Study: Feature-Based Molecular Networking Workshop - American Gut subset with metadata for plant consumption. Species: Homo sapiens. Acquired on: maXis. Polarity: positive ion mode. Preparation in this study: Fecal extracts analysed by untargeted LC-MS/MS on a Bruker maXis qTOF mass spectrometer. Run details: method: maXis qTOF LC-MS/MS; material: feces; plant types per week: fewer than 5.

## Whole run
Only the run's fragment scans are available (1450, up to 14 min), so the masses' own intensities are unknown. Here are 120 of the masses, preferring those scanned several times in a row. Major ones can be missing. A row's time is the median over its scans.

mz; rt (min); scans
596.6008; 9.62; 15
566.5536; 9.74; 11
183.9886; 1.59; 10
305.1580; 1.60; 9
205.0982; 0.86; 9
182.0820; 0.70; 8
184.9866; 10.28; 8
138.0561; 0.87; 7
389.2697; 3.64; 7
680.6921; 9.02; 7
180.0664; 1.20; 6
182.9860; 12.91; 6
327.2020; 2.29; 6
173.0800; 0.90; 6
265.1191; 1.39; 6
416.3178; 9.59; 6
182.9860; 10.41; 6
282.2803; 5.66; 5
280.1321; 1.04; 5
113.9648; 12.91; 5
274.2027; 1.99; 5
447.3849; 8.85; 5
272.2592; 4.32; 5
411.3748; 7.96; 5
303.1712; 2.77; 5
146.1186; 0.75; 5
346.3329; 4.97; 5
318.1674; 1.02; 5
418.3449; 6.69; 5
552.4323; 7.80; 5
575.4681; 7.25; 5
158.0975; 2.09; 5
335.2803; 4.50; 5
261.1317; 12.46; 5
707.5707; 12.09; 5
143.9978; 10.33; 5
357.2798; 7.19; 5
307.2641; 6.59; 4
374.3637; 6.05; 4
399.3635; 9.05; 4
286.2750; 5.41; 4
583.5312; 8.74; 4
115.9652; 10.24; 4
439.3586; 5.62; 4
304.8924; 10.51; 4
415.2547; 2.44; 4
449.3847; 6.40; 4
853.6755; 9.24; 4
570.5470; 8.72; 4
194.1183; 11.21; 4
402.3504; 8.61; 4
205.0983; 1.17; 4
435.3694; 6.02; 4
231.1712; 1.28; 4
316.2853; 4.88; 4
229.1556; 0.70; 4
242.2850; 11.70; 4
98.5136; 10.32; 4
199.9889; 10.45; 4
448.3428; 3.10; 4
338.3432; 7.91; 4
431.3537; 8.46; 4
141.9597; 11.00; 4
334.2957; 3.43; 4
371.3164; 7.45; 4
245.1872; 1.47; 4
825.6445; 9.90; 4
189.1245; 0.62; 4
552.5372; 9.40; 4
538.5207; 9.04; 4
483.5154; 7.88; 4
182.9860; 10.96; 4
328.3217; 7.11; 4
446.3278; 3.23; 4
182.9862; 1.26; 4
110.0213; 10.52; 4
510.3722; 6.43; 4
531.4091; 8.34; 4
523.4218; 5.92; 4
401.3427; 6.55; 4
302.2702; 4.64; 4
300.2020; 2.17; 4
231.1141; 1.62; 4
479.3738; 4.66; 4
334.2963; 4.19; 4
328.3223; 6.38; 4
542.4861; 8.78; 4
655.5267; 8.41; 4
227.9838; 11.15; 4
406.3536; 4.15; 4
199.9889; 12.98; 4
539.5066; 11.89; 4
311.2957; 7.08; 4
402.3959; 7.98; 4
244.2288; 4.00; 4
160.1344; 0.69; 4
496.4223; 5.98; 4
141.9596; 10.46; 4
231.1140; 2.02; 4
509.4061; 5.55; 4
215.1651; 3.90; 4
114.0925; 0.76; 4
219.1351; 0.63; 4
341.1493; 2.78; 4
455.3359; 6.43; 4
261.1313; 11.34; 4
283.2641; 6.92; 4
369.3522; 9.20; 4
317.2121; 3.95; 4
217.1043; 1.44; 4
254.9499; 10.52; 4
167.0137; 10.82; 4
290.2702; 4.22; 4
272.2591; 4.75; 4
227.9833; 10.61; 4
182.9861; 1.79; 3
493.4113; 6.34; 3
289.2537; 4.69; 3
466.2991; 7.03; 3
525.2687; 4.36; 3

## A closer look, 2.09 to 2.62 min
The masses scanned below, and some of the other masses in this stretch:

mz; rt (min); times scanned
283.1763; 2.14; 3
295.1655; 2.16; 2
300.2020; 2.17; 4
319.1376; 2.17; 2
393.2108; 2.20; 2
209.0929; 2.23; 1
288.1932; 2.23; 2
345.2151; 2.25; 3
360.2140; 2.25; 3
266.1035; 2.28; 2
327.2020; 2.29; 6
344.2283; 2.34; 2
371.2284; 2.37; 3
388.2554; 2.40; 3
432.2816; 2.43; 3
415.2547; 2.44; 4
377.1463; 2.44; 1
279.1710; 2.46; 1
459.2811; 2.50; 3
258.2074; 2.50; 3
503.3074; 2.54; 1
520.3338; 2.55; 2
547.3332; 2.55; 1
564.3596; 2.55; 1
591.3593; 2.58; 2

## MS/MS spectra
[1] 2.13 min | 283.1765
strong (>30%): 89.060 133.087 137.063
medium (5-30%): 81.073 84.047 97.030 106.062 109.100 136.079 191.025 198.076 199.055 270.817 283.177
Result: [M+H]+ of C12H26O7; best candidate, uncertain: Hexaethylene glycol, OCCOCCOCCOCCOCCOCCO.

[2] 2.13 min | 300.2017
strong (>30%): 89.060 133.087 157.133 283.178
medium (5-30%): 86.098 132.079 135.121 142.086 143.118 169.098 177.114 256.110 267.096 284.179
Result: Elutes with scan 1, and together they fit one molecule, C12H26O7, as [M+H]+ there and [M+NH4]+ here. That would make the ion C12H30NO7+.

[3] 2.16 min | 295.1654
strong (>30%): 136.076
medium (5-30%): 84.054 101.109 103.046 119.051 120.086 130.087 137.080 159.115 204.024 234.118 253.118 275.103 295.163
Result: Likely formula C15H22N2O4 ([M+H]+, ion C15H23N2O4+). Estimated probability 0.88. Class: Carboxylic acids and derivatives.
Fragment ions: 130.087 C6H12NO2+; 136.076 C8H10NO+; 253.118 C12H17N2O4+ loss of C3H6

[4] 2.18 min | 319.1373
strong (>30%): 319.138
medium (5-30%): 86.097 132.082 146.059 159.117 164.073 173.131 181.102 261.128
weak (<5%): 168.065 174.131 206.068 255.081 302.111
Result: Losses from the precursor: NH3 to 302.111. Fragments with one fitting formula: 159.117 C12H15+, 132.082 C9H10N+, 86.097 C5H12N+. Commonly read as 86.097 (leucine or isoleucine immonium), though other structures fit.

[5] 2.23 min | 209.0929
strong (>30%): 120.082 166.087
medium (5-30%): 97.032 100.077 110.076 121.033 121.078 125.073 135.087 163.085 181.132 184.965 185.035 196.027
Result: Likely formula C10H12N2O3 ([M+H]+, ion C10H13N2O3+). Estimated probability 0.94.
Structure candidates for C10H12N2O3 [M+H]+, most likely first: N-carbamoylphenylalanine, NC(=O)NC(Cc1ccccc1)C(=O)O (43%); Allobarbital, C=CCC1(CC=C)C(=O)NC(=O)NC1=O (7%); none of these (50%)
Fragment ions: 100.077 C5H10NO+; 120.082 C8H10N+ loss of C2H3NO3; 166.087 C9H12NO2+ loss of HNCO

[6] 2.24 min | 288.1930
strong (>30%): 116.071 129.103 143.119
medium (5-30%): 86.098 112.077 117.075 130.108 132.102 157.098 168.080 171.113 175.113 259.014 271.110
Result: Likely formula C13H25N3O4 ([M+H]+, ion C13H26N3O4+). Estimated probability 0.82. Class: Carboxylic acids and derivatives.
Structure candidates for C13H25N3O4 [M+H]+, most likely first: Gly-Ile-Val, CCC(C)C(NC(=O)CN)C(=O)NC(C(=O)O)C(C)C (20%); Gly-Leu-Val, CC(C)CC(NC(=O)CN)C(=O)NC(C(=O)O)C(C)C (18%); Gly-Val-Leu, CC(C)CC(NC(=O)C(NC(=O)CN)C(C)C)C(=O)O (4%); none of these (58%)
Fragment ions: 112.077 C6H10NO+; 116.071 C5H10NO2+; 129.103 C6H13N2O+; 132.102 C6H14NO2+; 143.119 C7H15N2O+; 157.098 C7H13N2O2+; 171.113 C8H15N2O2+; 175.113 C12H15O+

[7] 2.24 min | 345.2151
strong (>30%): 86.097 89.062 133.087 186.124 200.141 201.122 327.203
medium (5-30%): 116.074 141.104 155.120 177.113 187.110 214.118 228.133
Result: Best ion formula, uncertain: C15H29N4O5+. Estimated probability 0.63.
Fragment ions: 86.097 C5H12N+; 133.087 C6H13O3+; 141.104 C7H13N2O+; 177.113 C8H17O4+; 200.141 C9H18N3O2+; 327.203 C15H27N4O4+ loss of H2O

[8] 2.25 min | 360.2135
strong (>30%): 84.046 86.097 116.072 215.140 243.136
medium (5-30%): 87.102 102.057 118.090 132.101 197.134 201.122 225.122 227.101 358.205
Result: Likely formula C16H29N3O6 ([M+H]+, ion C16H30N3O6+). This scan alone may not settle the call. Estimated probability 0.92.
Fragment ions: 86.097 C5H12N+; 116.072 C5H10NO2+; 197.134 C15H17+; 215.140 C10H19N2O3+; 243.136 C11H19N2O4+

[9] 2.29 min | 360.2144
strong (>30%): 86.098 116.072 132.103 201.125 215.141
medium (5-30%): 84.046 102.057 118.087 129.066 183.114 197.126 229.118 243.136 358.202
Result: Likely formula C16H29N3O6 ([M+H]+, ion C16H30N3O6+). Estimated probability 0.93.
Fragment ions: 84.046 C4H6NO+; 86.098 C5H12N+; 116.072 C5H10NO2+; 118.087 C5H12NO2+; 129.066 C5H9N2O2+; 132.103 C6H14NO2+; 183.114 C9H15N2O2+; 201.125 C9H17N2O3+; 215.141 C10H19N2O3+; 243.136 C11H19N2O4+

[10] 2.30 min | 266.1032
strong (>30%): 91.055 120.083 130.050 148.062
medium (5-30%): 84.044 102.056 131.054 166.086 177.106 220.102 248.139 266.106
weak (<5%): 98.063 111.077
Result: [M+H]+ of C13H15NO5, probably N-Phenylacetylglutamic acid, O=C(O)CCC(NC(=O)Cc1ccccc1)C(=O)O. Estimated probability 0.81. Class: Carboxylic acids and derivatives.
Structure candidates for C13H15NO5 [M+H]+, most likely first: N-Phenylacetylglutamic acid, O=C(O)CCC(NC(=O)Cc1ccccc1)C(=O)O (81%); none of these (19%)
Fragment ions: 84.044 C4H6NO+; 91.055 C7H7+ benzyl/tropylium; 102.056 C4H8NO2+; 130.050 C5H8NO3+; 148.062 C5H10NO4+; 166.086 C9H12NO2+; 266.106 precursor

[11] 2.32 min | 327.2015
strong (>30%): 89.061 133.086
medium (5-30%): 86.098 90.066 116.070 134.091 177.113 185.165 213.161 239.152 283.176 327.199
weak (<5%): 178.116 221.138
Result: heptaethylene glycol, OCCOCCOCCOCCOCCOCCOCCO; C14H30O8, [M+H]+. No standard was run. Estimated probability 0.92. Class: Organooxygen compounds. This scan alone may not settle the call.
Structure candidates for C14H30O8 [M+H]+, most likely first: heptaethylene glycol, OCCOCCOCCOCCOCCOCCOCCO (92%); none of these (8%)
Fragment ions: 89.061 C4H9O2+; 133.086 C6H13O3+; 177.113 C8H17O4+; 283.176 C12H27O7+ loss of C2H4O

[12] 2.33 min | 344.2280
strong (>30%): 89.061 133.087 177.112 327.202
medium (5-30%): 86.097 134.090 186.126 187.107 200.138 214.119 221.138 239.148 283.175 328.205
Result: Comes out with scan 11, and the two masses fit one molecule, C14H30O8, as [M+H]+ there and [M+NH4]+ here. heptaethylene glycol, OCCOCCOCCOCCOCCOCCOCCO; C14H30O8, [M+NH4]+. No standard was run. Estimated probability 0.92. Class: Organooxygen compounds.
Structure candidates for C14H30O8 [M+NH4]+, most likely first: heptaethylene glycol, OCCOCCOCCOCCOCCOCCOCCO (92%); none of these (8%)
Fragment ions: 89.061 C4H9O2+; 133.087 C6H13O3+; 177.112 C8H17O4+; 327.202 C14H31O8+ loss of NH3

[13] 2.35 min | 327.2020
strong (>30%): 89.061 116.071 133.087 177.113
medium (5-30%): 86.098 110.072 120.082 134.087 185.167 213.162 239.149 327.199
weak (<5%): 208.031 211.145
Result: heptaethylene glycol, OCCOCCOCCOCCOCCOCCOCCO; C14H30O8, [M+H]+. No standard was run. This scan alone may not settle the call. Estimated probability 0.93.
Structure candidates for C14H30O8 [M+H]+, most likely first: heptaethylene glycol, OCCOCCOCCOCCOCCOCCOCCO (93%); none of these (7%)
Fragment ions: 89.061 C4H9O2+; 133.087 C6H13O3+; 177.113 C8H17O4+

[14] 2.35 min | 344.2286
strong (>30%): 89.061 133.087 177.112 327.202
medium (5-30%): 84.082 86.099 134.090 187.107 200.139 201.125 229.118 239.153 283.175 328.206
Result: Comes out with scan 11, and the two masses fit one molecule, C14H30O8, as [M+H]+ there and [M+NH4]+ here. heptaethylene glycol, OCCOCCOCCOCCOCCOCCOCCO; C14H30O8, [M+NH4]+. No standard was run. Estimated probability 0.91. Class: Organooxygen compounds.
Structure candidates for C14H30O8 [M+NH4]+, most likely first: heptaethylene glycol, OCCOCCOCCOCCOCCOCCOCCO (91%); none of these (9%)
Fragment ions: 89.061 C4H9O2+; 133.087 C6H13O3+; 177.112 C8H17O4+; 327.202 C14H31O8+ loss of NH3

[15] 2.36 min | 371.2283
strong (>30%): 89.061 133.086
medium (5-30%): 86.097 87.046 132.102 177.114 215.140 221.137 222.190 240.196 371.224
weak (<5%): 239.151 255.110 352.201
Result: Fragments with one fitting formula: 89.061 C4H9O2+, 86.097 C5H12N+. Commonly read as 89.061 (polyethylene glycol unit), though other structures fit.

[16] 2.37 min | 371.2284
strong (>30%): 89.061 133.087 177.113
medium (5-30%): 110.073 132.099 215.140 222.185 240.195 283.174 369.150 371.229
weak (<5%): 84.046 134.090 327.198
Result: Best ion formula, uncertain: C16H35O9+. This scan alone may not settle the call. Estimated probability 0.76.
Fragment ions: 89.061 C4H9O2+; 133.087 C6H13O3+; 177.113 C8H17O4+; 371.229 precursor

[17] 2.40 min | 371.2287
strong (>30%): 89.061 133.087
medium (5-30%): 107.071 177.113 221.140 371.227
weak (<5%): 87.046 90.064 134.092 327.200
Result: Ion formula C16H35O9+; adduct and structure open. Estimated probability 0.99. Class: Organooxygen compounds.
Fragment ions: 89.061 C4H9O2+; 107.071 C4H11O3+; 133.087 C6H13O3+; 177.113 C8H17O4+; 221.140 C10H21O5+; 371.227 precursor

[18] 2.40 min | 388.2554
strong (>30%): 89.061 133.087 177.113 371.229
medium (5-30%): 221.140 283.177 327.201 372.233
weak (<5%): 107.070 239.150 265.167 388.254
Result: Octaethylene glycol, OCCOCCOCCOCCOCCOCCOCCOCCO; C16H34O9, [M+NH4]+. No standard was run. Estimated probability 0.90. Class: Organooxygen compounds.
Structure candidates for C16H34O9 [M+NH4]+, most likely first: Octaethylene glycol, OCCOCCOCCOCCOCCOCCOCCOCCO (90%); none of these (10%)
Fragment ions: 89.061 C4H9O2+; 133.087 C6H13O3+; 177.113 C8H17O4+; 239.150 C10H23O6+; 283.177 C12H27O7+; 327.201 C14H31O8+ loss of C2H7NO; 371.229 C16H35O9+ loss of NH3; 388.254 precursor

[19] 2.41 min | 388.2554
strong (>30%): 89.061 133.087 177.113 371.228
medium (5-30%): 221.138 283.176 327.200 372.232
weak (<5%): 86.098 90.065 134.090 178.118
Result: Octaethylene glycol, OCCOCCOCCOCCOCCOCCOCCOCCO; C16H34O9, [M+NH4]+. No standard was run. Estimated probability 0.90.
Structure candidates for C16H34O9 [M+NH4]+, most likely first: Octaethylene glycol, OCCOCCOCCOCCOCCOCCOCCOCCO (90%); none of these (10%)
Fragment ions: 89.061 C4H9O2+; 133.087 C6H13O3+; 177.113 C8H17O4+; 283.176 C12H27O7+; 371.228 C16H35O9+ loss of NH3

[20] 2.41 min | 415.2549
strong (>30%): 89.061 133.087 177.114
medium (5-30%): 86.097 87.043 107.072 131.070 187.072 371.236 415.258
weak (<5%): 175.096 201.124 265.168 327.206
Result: [M+H]+ of C18H38O10, probably Nonaethylene glycol, OCCOCCOCCOCCOCCOCCOCCOCCOCCO. Estimated probability 0.80. Class: Organooxygen compounds. This scan alone may not settle the call.
Structure candidates for C18H38O10 [M+H]+, most likely first: Nonaethylene glycol, OCCOCCOCCOCCOCCOCCOCCOCCOCCO (80%); none of these (20%)
Fragment ions: 131.070 C6H11O3+; 133.087 C6H13O3+; 177.114 C8H17O4+; 415.258 precursor

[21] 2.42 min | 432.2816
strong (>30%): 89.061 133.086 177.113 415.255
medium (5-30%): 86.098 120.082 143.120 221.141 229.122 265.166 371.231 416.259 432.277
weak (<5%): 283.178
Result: Elutes with scan 20, and the two masses fit one molecule, C18H38O10, as [M+H]+ there and [M+NH4]+ here. So this ion is probably C18H42NO10+.
Fragment ions: 89.061 C4H9O2+; 133.086 C6H13O3+; 177.113 C8H17O4+; 221.141 C10H21O5+; 283.178 C12H27O7+; 371.231 C16H35O9+ loss of C2H7NO; 415.255 C18H39O10+ loss of NH3

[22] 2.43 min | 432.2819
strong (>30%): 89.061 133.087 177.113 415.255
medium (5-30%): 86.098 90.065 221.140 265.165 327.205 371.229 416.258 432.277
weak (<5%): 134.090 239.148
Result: Comes out with scan 20, and together they fit one molecule, C18H38O10, as [M+H]+ there and [M+NH4]+ here. [M+NH4]+ of C18H38O10; best candidate, uncertain: Nonaethylene glycol, OCCOCCOCCOCCOCCOCCOCCOCCOCCO. Estimated probability 0.56.
Structure candidates for C18H38O10 [M+NH4]+, most likely first: Nonaethylene glycol, OCCOCCOCCOCCOCCOCCOCCOCCOCCO (56%); none of these (44%)
Fragment ions: 89.061 C4H9O2+; 133.087 C6H13O3+; 177.113 C8H17O4+; 221.140 C10H21O5+; 327.205 C14H31O8+; 371.229 C16H35O9+ loss of C2H7NO; 415.255 C18H39O10+ loss of NH3

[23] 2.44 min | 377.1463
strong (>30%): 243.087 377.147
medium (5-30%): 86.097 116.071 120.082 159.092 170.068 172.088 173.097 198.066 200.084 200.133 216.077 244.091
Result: [M+H]+ of C17H20N4O6; best candidate, uncertain: Riboflavin, Cc1cc2nc3c(=O)[nH]c(=O)nc-3n(CC(O)C(O)C(O)CO)c2cc1C. Estimated probability 0.63. Class: Pteridines and derivatives.
Structure candidates for C17H20N4O6 [M+H]+, most likely first: Riboflavin, Cc1cc2nc3c(=O)[nH]c(=O)nc-3n(CC(O)C(O)C(O)CO)c2cc1C (63%); Cc1cc2nc3[nH]c(=O)n(CC(O)C(O)C(O)CO)c(=O)c3nc2cc1C (9%); Cc1cc2nc(-c3nnco3)c(=O)n(CC(O)C(O)C(O)CO)c2cc1C (8%); Cc1cccc2c1nc1c(=O)n(C)c(=O)nc-1n2CC(O)C(O)C(O)CO (5%); Cc1cc2nc3c(=O)[nH]c(=O)[nH]c3nc2cc1CCC(O)C(O)C(O)CO (3%); none of these (12%)
Fragment ions: 86.097 C5H12N+; 116.071 C5H10NO2+; 120.082 C8H10N+; 159.092 C10H11N2+; 170.068 C4H12NO6+; 172.088 C10H10N3+; 173.097 C12H13O+; 198.066 C8H10N2O4+•; 200.084 C13H12O2+•; 216.077 C11H10N3O2+; 243.087 C11H15O6+; 377.147 precursor

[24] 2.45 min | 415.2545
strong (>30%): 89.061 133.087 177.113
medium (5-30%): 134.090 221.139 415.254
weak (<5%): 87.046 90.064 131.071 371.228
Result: C18H38O10, seen as [M+H]+. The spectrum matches Nonaethylene glycol, OCCOCCOCCOCCOCCOCCOCCOCCOCCO (MSI level 2). Belongs to Organooxygen compounds.
Fragment ions: 87.046 C4H7O2+; 89.061 C4H9O2+; 131.071 C6H11O3+; 133.087 C6H13O3+; 177.113 C8H17O4+; 221.139 C10H21O5+; 371.228 C16H35O9+ loss of C2H4O; 415.254 precursor

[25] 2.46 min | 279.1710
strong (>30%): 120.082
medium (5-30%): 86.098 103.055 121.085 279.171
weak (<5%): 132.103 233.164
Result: Putatively H-Phe-Leu-OH (C15H22N2O3, [M+H]+): CC(C)CC(NC(=O)C(N)Cc1ccccc1)C(=O)O Alternative with the same formula: Phenylalanylisoleucine (CCC(C)C(NC(=O)C(N)Cc1ccccc1)C(=O)O).
Fragment ions: 103.055 C8H7+; 120.082 C8H10N+; 132.103 C6H14NO2+; 279.171 precursor

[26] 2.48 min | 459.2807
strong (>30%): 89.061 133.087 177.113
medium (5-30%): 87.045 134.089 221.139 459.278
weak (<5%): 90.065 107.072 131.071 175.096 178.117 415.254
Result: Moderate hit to decaethylene glycol, OCCOCCOCCOCCOCCOCCOCCOCCOCCOCCO; C20H42O11 as [M+H]+. The formula is firmer than the structure. Compound class: Organic oxygen compounds > Organooxygen compounds.
Fragment ions: 87.045 C4H7O2+; 89.061 C4H9O2+; 107.072 C4H11O3+; 131.071 C6H11O3+; 133.087 C6H13O3+; 177.113 C8H17O4+; 221.139 C10H21O5+; 415.254 C18H39O10+ loss of C2H4O; 459.278 precursor

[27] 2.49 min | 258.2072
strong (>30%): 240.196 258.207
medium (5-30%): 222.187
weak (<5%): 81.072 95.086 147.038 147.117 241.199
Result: Likely formula C14H27NO3 ([M+H]+, ion C14H28NO3+). Estimated probability 0.93.
Structure candidates for C14H27NO3 [M+H]+, most likely first: CC1NC(CCCCCCCC(=O)O)CCC1O (21%); none of these (79%)
Fragment ions: 95.086 C7H11+; 222.187 C14H24NO+ loss of 2 H2O; 240.196 C14H26NO2+ loss of H2O; 258.207 precursor

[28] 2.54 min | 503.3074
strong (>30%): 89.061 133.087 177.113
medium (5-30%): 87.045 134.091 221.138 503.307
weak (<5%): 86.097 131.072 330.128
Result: Putatively undecaethylene glycol (C22H46O12, [M+H]+): C(COCCOCCOCCOCCOCCO)OCCOCCOCCOCCOCCO. Compound class: Organooxygen compounds.
Fragment ions: 87.045 C4H7O2+; 89.061 C4H9O2+; 131.072 C6H11O3+; 133.087 C6H13O3+; 177.113 C8H17O4+; 503.307 precursor

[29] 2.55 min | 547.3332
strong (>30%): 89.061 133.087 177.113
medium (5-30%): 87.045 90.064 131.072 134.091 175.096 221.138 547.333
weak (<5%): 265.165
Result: Ion formula C24H51O13+; adduct and structure open. Estimated probability 0.99. Class: Organooxygen compounds.
Fragment ions: 87.045 C4H7O2+; 89.061 C4H9O2+; 131.072 C6H11O3+; 133.087 C6H13O3+; 177.113 C8H17O4+; 221.138 C10H21O5+; 547.333 precursor

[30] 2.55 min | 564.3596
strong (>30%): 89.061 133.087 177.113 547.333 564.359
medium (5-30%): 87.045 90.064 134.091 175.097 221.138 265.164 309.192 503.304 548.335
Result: [M+NH4]+ of C24H50O13. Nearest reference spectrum dodecaethylene glycol, OCCOCCOCCOCCOCCOCCOCCOCCOCCOCCOCCOCCO; the fit is partial, so an isomer is as likely. Compound class: Organic oxygen compounds / Organooxygen compounds.
Fragment ions: 87.045 C4H7O2+; 89.061 C4H9O2+; 133.087 C6H13O3+; 175.097 C8H15O4+; 177.113 C8H17O4+; 221.138 C10H21O5+; 309.192 C14H29O7+; 547.333 C24H51O13+ loss of NH3; 564.359 precursor

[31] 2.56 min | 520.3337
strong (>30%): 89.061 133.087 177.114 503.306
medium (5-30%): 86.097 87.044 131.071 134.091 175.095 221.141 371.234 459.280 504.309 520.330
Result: Elutes with scan 28, and the two masses fit one molecule, C22H46O12, as [M+H]+ there and [M+NH4]+ here. The ion is then C22H50NO12+.
Fragment ions: 87.044 C4H7O2+; 89.061 C4H9O2+; 131.071 C6H11O3+; 133.087 C6H13O3+; 221.141 C13H19NO2+•; 459.280 C20H43O11+ loss of C2H7NO; 503.306 C22H47O12+ loss of NH3; 520.330 precursor

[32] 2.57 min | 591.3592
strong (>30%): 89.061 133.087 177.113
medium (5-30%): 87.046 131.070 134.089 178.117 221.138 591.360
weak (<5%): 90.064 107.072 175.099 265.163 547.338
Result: C26H54O14, [M+H]+: HO-PEG13-OH or an isomer (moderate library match). OCCOCCOCCOCCOCCOCCOCCOCCOCCOCCOCCOCCOCCO.
Fragment ions: 89.061 C4H9O2+; 131.070 C6H11O3+; 133.087 C6H13O3+; 175.099 C8H15O4+; 177.113 C8H17O4+; 591.360 precursor

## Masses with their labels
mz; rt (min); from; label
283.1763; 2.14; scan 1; tentatively Hexaethylene glycol, C12H26O7 [M+H]+, usually a lab contaminant
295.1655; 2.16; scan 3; probably C15H22N2O4 [M+H]+
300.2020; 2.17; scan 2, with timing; probably [M+NH4]+ of the molecule that gives 283.1763 (tentatively Hexaethylene glycol), usually a lab contaminant
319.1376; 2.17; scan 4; not assigned
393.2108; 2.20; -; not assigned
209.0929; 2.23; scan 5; probably C10H12N2O3 [M+H]+
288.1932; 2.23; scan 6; probably C13H25N3O4 [M+H]+
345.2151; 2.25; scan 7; tentatively C15H29N4O5+
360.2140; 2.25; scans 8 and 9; probably C16H29N3O6 [M+H]+
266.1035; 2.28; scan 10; likely N-Phenylacetylglutamic acid, C13H15NO5 [M+H]+
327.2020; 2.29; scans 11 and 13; likely heptaethylene glycol, C14H30O8 [M+H]+, usually a lab contaminant
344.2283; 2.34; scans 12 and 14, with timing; probably [M+NH4]+ of the molecule that gives 327.2020 (likely heptaethylene glycol), usually a lab contaminant
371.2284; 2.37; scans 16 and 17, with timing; probably [M+H]+ of the molecule that gives 388.2554 (Octaethylene glycol), usually a lab contaminant
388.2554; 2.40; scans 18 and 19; Octaethylene glycol, C16H34O9 [M+NH4]+, usually a lab contaminant
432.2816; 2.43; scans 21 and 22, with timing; probably [M+NH4]+ of the molecule that gives 415.2547 (likely Nonaethylene glycol), usually a lab contaminant
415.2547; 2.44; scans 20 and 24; likely Nonaethylene glycol, C18H38O10 [M+H]+, usually a lab contaminant
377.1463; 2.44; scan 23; tentatively Riboflavin, C17H20N4O6 [M+H]+
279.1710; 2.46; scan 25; putatively H-Phe-Leu-OH or an isomer, C15H22N2O3 [M+H]+
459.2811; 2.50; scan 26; tentatively decaethylene glycol or an isomer, C20H42O11 [M+H]+, usually a lab contaminant
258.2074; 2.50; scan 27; probably C14H27NO3 [M+H]+
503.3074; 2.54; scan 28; putatively undecaethylene glycol, C22H46O12 [M+H]+, usually a lab contaminant
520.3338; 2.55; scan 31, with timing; probably [M+NH4]+ of the molecule that gives 503.3074 (putatively undecaethylene glycol), usually a lab contaminant
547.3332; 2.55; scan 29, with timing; probably [M+H]+ of the molecule that gives 564.3596 (tentatively dodecaethylene glycol or an isomer), usually a lab contaminant
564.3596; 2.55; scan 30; tentatively dodecaethylene glycol or an isomer, C24H50O13 [M+NH4]+, usually a lab contaminant
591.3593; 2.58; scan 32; tentatively HO-PEG13-OH or an isomer, C26H54O14 [M+H]+, usually a lab contaminant

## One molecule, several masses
- At 2.14 min, 2 masses probably come from one molecule, tentatively Hexaethylene glycol (C12H26O7), usually a lab contaminant: 283.1763 [M+H]+ and 300.2020 [M+NH4]+.
- At 2.29 min, 2 masses probably come from one molecule, likely heptaethylene glycol (C14H30O8), usually a lab contaminant: 327.2020 [M+H]+ and 344.2283 [M+NH4]+.
- At 2.40 min, 2 masses probably come from one molecule, Octaethylene glycol (C16H34O9), usually a lab contaminant: 388.2554 [M+NH4]+ and 371.2284 [M+H]+.
- At 2.44 min, 2 masses probably come from one molecule, likely Nonaethylene glycol (C18H38O10), usually a lab contaminant: 415.2547 [M+H]+ and 432.2816 [M+NH4]+.
- At 2.54 min, 2 masses probably come from one molecule, putatively undecaethylene glycol (C22H46O12), usually a lab contaminant: 503.3074 [M+H]+ and 520.3338 [M+NH4]+.
- At 2.55 min, 2 masses probably come from one molecule, tentatively dodecaethylene glycol or an isomer (C24H50O13), usually a lab contaminant: 564.3596 [M+NH4]+ and 547.3332 [M+H]+.